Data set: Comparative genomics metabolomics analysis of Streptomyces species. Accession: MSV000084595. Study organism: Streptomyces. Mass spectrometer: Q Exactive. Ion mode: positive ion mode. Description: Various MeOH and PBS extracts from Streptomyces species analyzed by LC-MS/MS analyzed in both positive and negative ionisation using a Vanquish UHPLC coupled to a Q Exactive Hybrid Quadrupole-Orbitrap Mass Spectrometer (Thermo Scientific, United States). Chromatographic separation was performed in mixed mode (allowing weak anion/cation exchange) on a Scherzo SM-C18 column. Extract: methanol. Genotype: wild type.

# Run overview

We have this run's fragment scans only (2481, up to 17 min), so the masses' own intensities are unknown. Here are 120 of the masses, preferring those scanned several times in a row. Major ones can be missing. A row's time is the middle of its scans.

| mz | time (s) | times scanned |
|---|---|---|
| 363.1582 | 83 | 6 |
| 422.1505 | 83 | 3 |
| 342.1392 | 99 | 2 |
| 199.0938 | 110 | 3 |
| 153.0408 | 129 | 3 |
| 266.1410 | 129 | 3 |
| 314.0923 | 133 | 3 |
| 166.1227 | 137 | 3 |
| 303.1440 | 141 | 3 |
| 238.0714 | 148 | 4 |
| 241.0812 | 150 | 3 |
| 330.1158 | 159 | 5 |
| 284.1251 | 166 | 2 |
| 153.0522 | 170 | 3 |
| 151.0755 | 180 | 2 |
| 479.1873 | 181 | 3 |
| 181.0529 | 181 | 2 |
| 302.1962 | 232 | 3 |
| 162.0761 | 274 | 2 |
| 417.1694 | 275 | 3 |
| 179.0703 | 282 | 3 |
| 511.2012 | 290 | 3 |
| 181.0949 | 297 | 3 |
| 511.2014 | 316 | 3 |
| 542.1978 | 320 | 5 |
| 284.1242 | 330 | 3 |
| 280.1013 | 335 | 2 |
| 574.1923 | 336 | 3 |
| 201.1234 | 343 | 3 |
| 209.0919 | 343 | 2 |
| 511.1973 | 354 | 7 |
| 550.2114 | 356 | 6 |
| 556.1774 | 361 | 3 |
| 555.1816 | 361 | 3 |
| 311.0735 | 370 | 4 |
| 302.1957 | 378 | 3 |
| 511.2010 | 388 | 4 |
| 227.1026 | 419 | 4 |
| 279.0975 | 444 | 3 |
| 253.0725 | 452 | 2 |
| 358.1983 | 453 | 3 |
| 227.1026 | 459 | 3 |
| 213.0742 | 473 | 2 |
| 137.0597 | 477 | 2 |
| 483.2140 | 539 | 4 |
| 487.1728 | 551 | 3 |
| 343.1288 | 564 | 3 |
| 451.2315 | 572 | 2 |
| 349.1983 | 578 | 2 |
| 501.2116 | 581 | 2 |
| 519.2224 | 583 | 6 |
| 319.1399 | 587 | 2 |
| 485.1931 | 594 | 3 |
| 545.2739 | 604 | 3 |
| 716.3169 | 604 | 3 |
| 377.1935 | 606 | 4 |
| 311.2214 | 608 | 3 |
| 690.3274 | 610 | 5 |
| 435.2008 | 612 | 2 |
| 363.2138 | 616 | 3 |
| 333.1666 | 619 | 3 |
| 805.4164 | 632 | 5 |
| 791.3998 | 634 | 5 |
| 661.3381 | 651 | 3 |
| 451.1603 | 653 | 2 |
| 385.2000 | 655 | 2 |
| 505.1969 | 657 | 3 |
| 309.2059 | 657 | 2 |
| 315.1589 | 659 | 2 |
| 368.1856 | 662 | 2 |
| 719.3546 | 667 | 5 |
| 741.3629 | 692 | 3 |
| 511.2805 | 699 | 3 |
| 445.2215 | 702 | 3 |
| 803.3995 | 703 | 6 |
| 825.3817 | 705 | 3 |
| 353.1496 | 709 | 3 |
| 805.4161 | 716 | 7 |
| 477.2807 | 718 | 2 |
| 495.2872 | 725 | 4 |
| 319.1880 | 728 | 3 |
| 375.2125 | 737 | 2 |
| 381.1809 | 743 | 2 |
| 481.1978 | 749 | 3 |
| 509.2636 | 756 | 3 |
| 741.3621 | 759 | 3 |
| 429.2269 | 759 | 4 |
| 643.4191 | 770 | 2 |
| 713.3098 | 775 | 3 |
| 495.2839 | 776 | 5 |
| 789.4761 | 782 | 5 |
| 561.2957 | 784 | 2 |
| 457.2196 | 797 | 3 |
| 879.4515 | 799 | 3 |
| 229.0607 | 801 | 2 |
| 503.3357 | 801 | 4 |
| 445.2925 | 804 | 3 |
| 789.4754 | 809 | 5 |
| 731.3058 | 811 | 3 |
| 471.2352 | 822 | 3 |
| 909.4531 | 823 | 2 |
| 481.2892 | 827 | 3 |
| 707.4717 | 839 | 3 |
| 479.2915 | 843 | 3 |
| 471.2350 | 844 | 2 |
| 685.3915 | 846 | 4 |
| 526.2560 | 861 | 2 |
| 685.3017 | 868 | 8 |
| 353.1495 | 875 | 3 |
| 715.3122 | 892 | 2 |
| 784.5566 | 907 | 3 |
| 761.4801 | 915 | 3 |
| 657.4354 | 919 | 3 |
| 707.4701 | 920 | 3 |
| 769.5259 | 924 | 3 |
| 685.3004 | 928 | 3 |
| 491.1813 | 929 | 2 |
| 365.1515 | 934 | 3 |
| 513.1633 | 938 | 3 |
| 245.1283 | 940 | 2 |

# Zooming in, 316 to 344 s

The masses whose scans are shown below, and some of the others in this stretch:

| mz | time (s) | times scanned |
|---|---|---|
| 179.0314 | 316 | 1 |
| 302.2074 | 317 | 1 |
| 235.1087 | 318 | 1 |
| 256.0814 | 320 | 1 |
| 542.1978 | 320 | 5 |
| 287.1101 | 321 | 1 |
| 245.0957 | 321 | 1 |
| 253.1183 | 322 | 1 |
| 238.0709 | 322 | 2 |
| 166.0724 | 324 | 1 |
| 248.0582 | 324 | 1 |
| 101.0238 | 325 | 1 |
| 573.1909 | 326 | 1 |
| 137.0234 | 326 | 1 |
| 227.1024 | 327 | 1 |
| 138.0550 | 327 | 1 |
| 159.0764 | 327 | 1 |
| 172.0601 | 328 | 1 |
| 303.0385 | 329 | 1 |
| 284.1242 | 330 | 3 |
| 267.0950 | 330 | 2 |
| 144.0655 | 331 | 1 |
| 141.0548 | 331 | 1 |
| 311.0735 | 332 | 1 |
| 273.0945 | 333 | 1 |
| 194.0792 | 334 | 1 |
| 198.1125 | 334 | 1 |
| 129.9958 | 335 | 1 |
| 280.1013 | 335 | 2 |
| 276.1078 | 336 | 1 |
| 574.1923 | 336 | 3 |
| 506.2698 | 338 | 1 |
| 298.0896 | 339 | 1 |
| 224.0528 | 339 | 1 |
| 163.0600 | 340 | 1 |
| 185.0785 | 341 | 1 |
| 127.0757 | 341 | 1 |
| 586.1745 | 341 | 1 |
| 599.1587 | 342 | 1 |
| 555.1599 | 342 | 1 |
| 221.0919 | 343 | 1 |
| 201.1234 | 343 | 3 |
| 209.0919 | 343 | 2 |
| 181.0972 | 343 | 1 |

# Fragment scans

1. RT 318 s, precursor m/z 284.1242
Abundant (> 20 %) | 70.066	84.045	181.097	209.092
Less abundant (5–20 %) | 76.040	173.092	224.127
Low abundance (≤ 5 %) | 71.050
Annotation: C12H18N3O5+; most likely C12H17N3O5 as [M+H]+. No structure assigned.
Chance of each structure for C12H17N3O5 [M+H]+:
- O=C(O)CNC(=O)C1CCCN1C(=O)C1CCC(=O)N1 (in silico) (16%)
- O=C1CCC(C(=O)NCC(=O)N2CCCC2C(=O)O)N1 (6%)
- something else (78%)
Annotated peaks:
- 70.066 C4H8N+
- 71.050 C4H7O+
- 76.040 C2H6NO2+
- 84.045 C4H6NO+
- 173.092 C7H13N2O3+
- 181.097 C9H13N2O2+
- 209.092 C10H13N2O3+ (C2H5NO2 lost)

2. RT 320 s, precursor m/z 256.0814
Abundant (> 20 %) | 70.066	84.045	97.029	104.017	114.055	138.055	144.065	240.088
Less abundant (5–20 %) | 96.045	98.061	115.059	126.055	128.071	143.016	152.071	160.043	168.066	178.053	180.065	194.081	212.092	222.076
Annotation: Composition C11H14NO6+; not identified further.
Annotated peaks:
- 70.066 C4H8N+
- 84.045 C4H6NO+
- 96.045 C5H6NO+
- 97.029 C5H5O2+
- 98.061 C5H8NO+
- 114.055 C5H8NO2+
- 126.055 C6H8NO2+
- 128.071 C6H10NO2+
- 138.055 C7H8NO2+
- 144.065 C6H10NO3+
- 152.071 C8H10NO2+
- 168.066 C8H10NO3+ (C3H4O3 lost)
- 180.065 C9H10NO3+ (C2H4O3 lost)
- 194.081 C10H12NO3+ (CH2O3 lost)
- 212.092 C10H14NO4+ (CO2 lost)

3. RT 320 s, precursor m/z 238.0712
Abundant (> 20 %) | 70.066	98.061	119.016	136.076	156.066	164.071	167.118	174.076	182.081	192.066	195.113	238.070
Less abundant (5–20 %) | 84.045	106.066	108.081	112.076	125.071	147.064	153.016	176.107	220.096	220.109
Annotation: Best ion formula, uncertain: C11H12NO5+.
Chance of each structure for C11H11NO5 [M+H]+:
- O=C(CN1C(=O)CCC1C(=O)O)c1ccco1 (29%)
- 2-[N-(carboxymethyl)-4-formylanilino]acetic acid, O=Cc1ccc(N(CC(=O)O)CC(=O)O)cc1 (5%)
- something else (66%)
Annotated peaks:
- 70.066 C4H8N+
- 84.045 C4H6NO+
- 98.061 C5H8NO+
- 106.066 C7H8N+
- 108.081 C7H10N+
- 136.076 C8H10NO+
- 156.066 C7H10NO3+ (C4H2O2 lost)
- 164.071 C9H10NO2+ (C2H2O3 lost)
- 182.081 C9H12NO3+ (C2O2 lost)
- 192.066 C10H10NO3+ (CH2O2 lost)
- 238.070 precursor

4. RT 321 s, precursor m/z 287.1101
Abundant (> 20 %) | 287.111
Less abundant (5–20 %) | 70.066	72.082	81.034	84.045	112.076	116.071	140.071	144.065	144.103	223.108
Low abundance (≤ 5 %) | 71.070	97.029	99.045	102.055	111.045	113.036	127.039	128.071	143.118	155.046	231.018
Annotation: Fragments with one fitting formula: 144.065 C6H10NO3+, 116.071 C5H10NO2+, 112.076 C6H10NO+, 102.055 C4H8NO2+.

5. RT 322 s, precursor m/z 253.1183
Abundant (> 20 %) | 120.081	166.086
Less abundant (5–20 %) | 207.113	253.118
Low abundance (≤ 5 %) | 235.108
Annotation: [M+H]+ of C12H16N2O4. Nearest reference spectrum Ser-phe, C(Cc1ccccc1)(NC(=O)C(N)CO)C(=O)O; the fit is partial, so an isomer is as likely. (Carboxylic acids and derivatives).
Annotated peaks:
- 120.081 C8H10N+
- 166.086 C9H12NO2+ (C3H5NO2 lost)
- 207.113 C11H15N2O2+ (CH2O2 lost)
- 235.108 C12H15N2O3+ (H2O lost)
- 253.118 precursor

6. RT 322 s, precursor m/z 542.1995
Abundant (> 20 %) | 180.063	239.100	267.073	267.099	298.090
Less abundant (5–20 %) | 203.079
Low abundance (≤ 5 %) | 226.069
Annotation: Candidate ion formulas, none certain: C26H33NNaO10+ 0.58. The first would be C26H33NO10 as [M+Na]+. Assuming C26H33NNaO10+: assigned product ions: 298.090 C11H17NNaO7+, 267.099 C15H16NaO3+, 226.069 C8H13NNaO5+, 180.063 C7H11NNaO3+.

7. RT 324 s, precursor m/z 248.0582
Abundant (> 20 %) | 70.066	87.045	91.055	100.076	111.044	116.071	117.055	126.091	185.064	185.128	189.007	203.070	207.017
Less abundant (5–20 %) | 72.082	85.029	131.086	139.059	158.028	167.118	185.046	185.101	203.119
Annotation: Fragments with one fitting formula: 131.086 C10H11+, 126.091 C7H12NO+, 117.055 C5H9O3+, 116.071 C5H10NO2+, 111.044 C6H7O2+, 100.076 C5H10NO+, 91.055 C7H7+. Often a marker: 91.055 (benzyl or tropylium); isomers are possible.

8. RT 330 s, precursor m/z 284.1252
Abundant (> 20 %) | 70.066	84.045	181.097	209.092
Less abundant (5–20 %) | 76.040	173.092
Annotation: C12H18N3O5+; most likely C12H17N3O5 as [M+H]+. No structure assigned.
Chance of each structure for C12H17N3O5 [M+H]+:
- O=C(O)CNC(=O)C1CCCN1C(=O)C1CCC(=O)N1 (in silico) (16%)
- O=C1CCC(C(=O)NCC(=O)N2CCCC2C(=O)O)N1 (6%)
- something else (78%)
Annotated peaks:
- 70.066 C4H8N+
- 76.040 C2H6NO2+
- 84.045 C4H6NO+
- 173.092 C7H13N2O3+
- 181.097 C9H13N2O2+
- 209.092 C10H13N2O3+ (C2H5NO2 lost)

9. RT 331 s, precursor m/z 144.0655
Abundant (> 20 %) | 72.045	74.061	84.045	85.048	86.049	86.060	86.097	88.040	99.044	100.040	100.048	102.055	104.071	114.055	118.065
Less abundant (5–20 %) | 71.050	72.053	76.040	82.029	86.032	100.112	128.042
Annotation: Composition C6H10NO3+; not identified further. This scan alone may not settle the call.
Annotated peaks:
- 71.050 C4H7O+ (C2H3NO2 lost)
- 72.045 C3H6NO+ (C3H4O2 lost)
- 74.061 C3H8NO+ (C3H2O2 lost)
- 76.040 C2H6NO2+ (C4H4O lost)
- 82.029 C4H4NO+ (C2H6O2 lost)
- 84.045 C4H6NO+ (C2H4O2 lost)
- 86.060 C4H8NO+ (C2H2O2 lost)
- 88.040 C3H6NO2+ (C3H4O lost)
- 99.044 C5H7O2+ (CH3NO lost)
- 100.040 C4H6NO2+ (C2H4O lost)
- 102.055 C4H8NO2+ (C2H2O lost)
- 114.055 C5H8NO2+ (CH2O lost)

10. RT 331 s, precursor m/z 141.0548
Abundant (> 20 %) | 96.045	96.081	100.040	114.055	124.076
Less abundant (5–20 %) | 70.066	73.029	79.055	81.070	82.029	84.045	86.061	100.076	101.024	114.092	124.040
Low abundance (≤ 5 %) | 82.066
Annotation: Fragments with one fitting formula: 101.024 C4H5O3+, 100.040 C4H6NO2+, 96.045 C5H6NO+, 84.045 C4H6NO+, 82.029 C4H4NO+, 81.070 C6H9+.

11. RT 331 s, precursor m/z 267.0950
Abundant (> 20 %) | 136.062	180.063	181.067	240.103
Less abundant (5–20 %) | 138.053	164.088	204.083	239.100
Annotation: Composition C10H16N2NaO5+; not identified further. This ion alone may not settle the call. Some main peaks are unassigned, so the spectrum may be mixed.

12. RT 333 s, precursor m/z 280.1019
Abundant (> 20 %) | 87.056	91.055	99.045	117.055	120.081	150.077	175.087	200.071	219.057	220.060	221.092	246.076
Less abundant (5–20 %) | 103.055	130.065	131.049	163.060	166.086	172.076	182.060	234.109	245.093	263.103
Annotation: Fragments with one fitting formula: 163.060 C6H11O5+, 150.077 C6H8N5+, 130.065 C9H8N+, 120.081 C8H10N+, 117.055 C5H9O3+, 103.055 C8H7+, 99.045 C5H7O2+, 91.055 C7H7+, 87.056 C3H7N2O+. Often a marker: 163.060 (hexose oxonium), 120.081 (phenylalanine immonium), 91.055 (benzyl or tropylium); isomers are possible.

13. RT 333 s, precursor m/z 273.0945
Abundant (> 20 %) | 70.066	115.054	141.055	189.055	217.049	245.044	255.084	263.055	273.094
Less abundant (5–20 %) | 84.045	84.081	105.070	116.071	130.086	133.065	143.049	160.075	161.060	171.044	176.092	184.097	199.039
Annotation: Precursor loses H2O to 255.084. Fragments with one fitting formula: 130.086 C6H12NO2+, 116.071 C5H10NO2+, 115.054 C9H7+, 105.070 C8H9+, 84.081 C5H10N+. Often a marker: 84.081 (lysine or pipecolate immonium); isomers are possible.

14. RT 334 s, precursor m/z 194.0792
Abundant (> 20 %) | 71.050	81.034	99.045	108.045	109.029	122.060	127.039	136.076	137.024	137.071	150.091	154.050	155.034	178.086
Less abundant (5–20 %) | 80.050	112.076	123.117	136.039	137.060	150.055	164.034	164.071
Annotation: Fragments with one fitting formula: 164.034 C8H6NO3+, 137.071 C7H9N2O+, 127.039 C6H7O3+, 122.060 C7H8NO+, 112.076 C6H10NO+, 99.045 C5H7O2+, 81.034 C5H5O+, 80.050 C5H6N+.

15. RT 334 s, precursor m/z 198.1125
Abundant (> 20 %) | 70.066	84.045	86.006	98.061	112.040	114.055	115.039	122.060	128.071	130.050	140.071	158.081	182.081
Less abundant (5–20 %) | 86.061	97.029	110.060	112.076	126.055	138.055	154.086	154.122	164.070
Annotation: C10H16NO3+; most likely C10H15NO3 as [M+H]+. No structure assigned.
Annotated peaks:
- 70.066 C4H8N+
- 84.045 C4H6NO+
- 86.061 C4H8NO+
- 97.029 C5H5O2+
- 98.061 C5H8NO+
- 110.060 C6H8NO+ (C4H8O2 lost)
- 112.040 C5H6NO2+ (C5H10O lost)
- 112.076 C6H10NO+ (C4H6O2 lost)
- 114.055 C5H8NO2+ (C5H8O lost)
- 115.039 C5H7O3+ (C5H9N lost)
- 122.060 C7H8NO+ (C3H8O2 lost)
- 126.055 C6H8NO2+ (C4H8O lost)
- 128.071 C6H10NO2+ (C4H6O lost)
- 130.050 C5H8NO3+ (C5H8 lost)
- 138.055 C7H8NO2+ (C3H8O lost)
- 140.071 C7H10NO2+ (C3H6O lost)
- 154.086 C8H12NO2+ (C2H4O lost)
- 154.122 C9H16NO+ (CO2 lost)
- 158.081 C7H12NO3+ (C3H4 lost)
- 164.070 C9H10NO2+
- 182.081 C9H12NO3+ (CH4 lost)

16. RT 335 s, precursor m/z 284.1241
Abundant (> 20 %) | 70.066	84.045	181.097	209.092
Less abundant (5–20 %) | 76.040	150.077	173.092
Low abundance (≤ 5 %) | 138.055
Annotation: C12H18N3O5+; most likely C12H17N3O5 as [M+H]+. No structure assigned.
Chance of each structure for C12H17N3O5 [M+H]+:
- O=C(O)CNC(=O)C1CCCN1C(=O)C1CCC(=O)N1 (in silico) (16%)
- O=C1CCC(C(=O)NCC(=O)N2CCCC2C(=O)O)N1 (6%)
- something else (78%)
Annotated peaks:
- 70.066 C4H8N+
- 76.040 C2H6NO2+
- 84.045 C4H6NO+
- 138.055 C7H8NO2+
- 173.092 C7H13N2O3+
- 181.097 C9H13N2O2+
- 209.092 C10H13N2O3+ (C2H5NO2 lost)

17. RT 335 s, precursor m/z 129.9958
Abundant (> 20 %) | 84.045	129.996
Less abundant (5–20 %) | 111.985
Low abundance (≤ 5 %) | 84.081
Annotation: Precursor loses H2O to 111.985.

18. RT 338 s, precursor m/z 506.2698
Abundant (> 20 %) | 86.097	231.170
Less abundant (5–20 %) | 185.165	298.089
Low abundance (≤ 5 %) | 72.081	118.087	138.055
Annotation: C22H40N3O10+; most likely C22H39N3O10 as [M+H]+. No structure assigned.
Annotated peaks:
- 72.081 C4H10N+
- 86.097 C5H12N+
- 118.087 C5H12NO2+
- 138.055 C7H8NO2+
- 185.165 C10H21N2O+
- 231.170 C11H23N2O3+
- 298.089 C8H16N3O9+

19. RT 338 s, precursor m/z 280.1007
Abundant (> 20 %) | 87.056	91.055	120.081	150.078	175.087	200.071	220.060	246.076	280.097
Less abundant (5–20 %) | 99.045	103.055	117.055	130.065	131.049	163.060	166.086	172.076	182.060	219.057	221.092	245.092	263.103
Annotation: Fragments with one fitting formula: 150.078 C6H8N5+, 130.065 C9H8N+, 120.081 C8H10N+, 117.055 C5H9O3+, 103.055 C8H7+, 99.045 C5H7O2+, 91.055 C7H7+, 87.056 C3H7N2O+. Often a marker: 120.081 (phenylalanine immonium), 91.055 (benzyl or tropylium); isomers are possible.

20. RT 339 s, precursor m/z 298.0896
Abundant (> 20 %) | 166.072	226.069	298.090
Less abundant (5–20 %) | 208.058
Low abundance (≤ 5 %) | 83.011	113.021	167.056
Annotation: Composition C11H17NNaO7+; not identified further. This ion alone may not settle the call.

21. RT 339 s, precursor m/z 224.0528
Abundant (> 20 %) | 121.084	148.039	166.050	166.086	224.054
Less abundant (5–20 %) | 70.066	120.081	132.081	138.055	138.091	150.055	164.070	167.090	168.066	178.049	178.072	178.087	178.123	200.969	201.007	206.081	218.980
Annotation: Composition C8H11NNaO5+; not identified further. This ion alone may not settle the call.
Annotated peaks:
- 70.066 C4H8N+
- 138.055 C7H8NO2+ (CH3NaO3 lost)
- 148.039 C8H6NO2+
- 150.055 C8H8NO2+
- 166.050 C8H8NO3+
- 224.054 precursor

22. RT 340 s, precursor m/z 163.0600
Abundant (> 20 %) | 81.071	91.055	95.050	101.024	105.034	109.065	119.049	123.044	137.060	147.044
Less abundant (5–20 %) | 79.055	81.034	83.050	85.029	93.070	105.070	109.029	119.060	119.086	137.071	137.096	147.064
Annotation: Best ion formula, uncertain: C6H11O5+. This scan alone may not settle the call. Some main peaks are unassigned, so the spectrum may be mixed.

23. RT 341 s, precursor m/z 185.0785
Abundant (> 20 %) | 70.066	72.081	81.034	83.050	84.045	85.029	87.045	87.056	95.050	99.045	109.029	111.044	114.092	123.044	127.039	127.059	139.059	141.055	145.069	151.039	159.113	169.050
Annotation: Fragments with one fitting formula: 141.055 C7H9O3+, 127.039 C6H7O3+, 111.044 C6H7O2+, 109.029 C6H5O2+, 87.045 C4H7O2+.

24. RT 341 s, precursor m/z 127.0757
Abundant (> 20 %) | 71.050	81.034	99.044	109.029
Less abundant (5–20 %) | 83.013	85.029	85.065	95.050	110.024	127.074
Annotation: C7H11O2+; most likely C7H10O2 as [M+H]+. No structure assigned.
Chance of each structure for C7H10O2 [M+H]+:
- 2-(Ethoxymethyl)furan, CCOCc1ccco1 (34%)
- 6-heptynoic acid, C#CCCCCC(=O)O (8%)
- 3-propylcyclobutane-1,2-dione, CCCC1CC(=O)C1=O (3%)
- something else (55%)
Annotated peaks:
- 71.050 C4H7O+ (C3H4O lost)
- 81.034 C5H5O+ (C2H6O lost)
- 83.013 C4H3O2+ (C3H8 lost)
- 85.029 C4H5O2+ (C3H6 lost)
- 85.065 C5H9O+ (C2H2O lost)
- 95.050 C6H7O+ (CH4O lost)
- 99.044 C5H7O2+ (C2H4 lost)
- 127.074 precursor

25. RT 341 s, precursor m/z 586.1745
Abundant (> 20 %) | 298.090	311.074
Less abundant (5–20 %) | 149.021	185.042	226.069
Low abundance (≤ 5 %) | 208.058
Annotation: Candidate ion formulas, none certain: C23H33NNaO15+ 0.49.

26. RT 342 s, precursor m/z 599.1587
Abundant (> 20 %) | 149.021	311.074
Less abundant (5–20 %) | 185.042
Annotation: Composition C24H32NaO16+; not identified further.
Annotated peaks:
- 149.021 C6H6NaO3+
- 185.042 C6H10NaO5+
- 311.074 C12H16NaO8+

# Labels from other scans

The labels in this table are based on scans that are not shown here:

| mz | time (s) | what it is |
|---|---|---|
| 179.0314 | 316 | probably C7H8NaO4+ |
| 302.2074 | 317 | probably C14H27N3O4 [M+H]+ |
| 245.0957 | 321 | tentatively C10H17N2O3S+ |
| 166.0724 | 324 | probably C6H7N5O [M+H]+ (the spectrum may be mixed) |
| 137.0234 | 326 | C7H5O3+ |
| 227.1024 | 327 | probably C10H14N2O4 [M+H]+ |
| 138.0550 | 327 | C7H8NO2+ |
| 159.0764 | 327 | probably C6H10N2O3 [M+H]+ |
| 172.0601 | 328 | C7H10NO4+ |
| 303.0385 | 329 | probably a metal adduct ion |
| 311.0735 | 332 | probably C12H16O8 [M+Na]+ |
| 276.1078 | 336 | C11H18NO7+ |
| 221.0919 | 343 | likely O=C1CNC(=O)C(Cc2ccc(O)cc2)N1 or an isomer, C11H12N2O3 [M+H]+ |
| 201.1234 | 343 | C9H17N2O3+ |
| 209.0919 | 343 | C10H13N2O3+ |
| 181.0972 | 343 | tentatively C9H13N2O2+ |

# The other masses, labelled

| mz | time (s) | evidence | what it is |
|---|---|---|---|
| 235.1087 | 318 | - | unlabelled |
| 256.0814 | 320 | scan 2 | C11H14NO6+ |
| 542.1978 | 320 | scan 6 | unlabelled |
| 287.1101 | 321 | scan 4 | unlabelled |
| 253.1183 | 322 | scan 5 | tentatively Ser-phe or an isomer, C12H16N2O4 [M+H]+ |
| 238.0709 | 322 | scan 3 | tentatively C11H12NO5+ |
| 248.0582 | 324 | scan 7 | unlabelled |
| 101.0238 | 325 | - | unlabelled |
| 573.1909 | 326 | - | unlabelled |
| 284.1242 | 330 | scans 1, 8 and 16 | probably C12H17N3O5 [M+H]+ |
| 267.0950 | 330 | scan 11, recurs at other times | probably C10H16N2NaO5+ (the spectrum may be mixed) (perhaps background, or a peak's tail) |
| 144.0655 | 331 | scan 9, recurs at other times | probably C6H10NO3+ (perhaps background, or a peak's tail) |
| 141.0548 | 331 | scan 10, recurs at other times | unlabelled (perhaps background, or a peak's tail) |
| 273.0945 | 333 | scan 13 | unlabelled |
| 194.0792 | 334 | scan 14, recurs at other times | unlabelled (perhaps background, or a peak's tail) |
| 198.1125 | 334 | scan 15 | probably C10H15NO3 [M+H]+ |
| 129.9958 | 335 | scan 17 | unlabelled |
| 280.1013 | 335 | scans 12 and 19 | unlabelled |
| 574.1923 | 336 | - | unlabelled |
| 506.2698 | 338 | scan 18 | probably C22H39N3O10 [M+H]+ |
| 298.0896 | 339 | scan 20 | probably C11H17NNaO7+ |
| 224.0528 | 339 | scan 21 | probably C8H11NNaO5+ |
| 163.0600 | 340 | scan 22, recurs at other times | tentatively C6H11O5+ (the spectrum may be mixed) (perhaps background, or a peak's tail) |
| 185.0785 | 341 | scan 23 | unlabelled |
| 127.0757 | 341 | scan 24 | probably C7H10O2 [M+H]+ |
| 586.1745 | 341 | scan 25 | unlabelled |
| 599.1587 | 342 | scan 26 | C24H32NaO16+ |
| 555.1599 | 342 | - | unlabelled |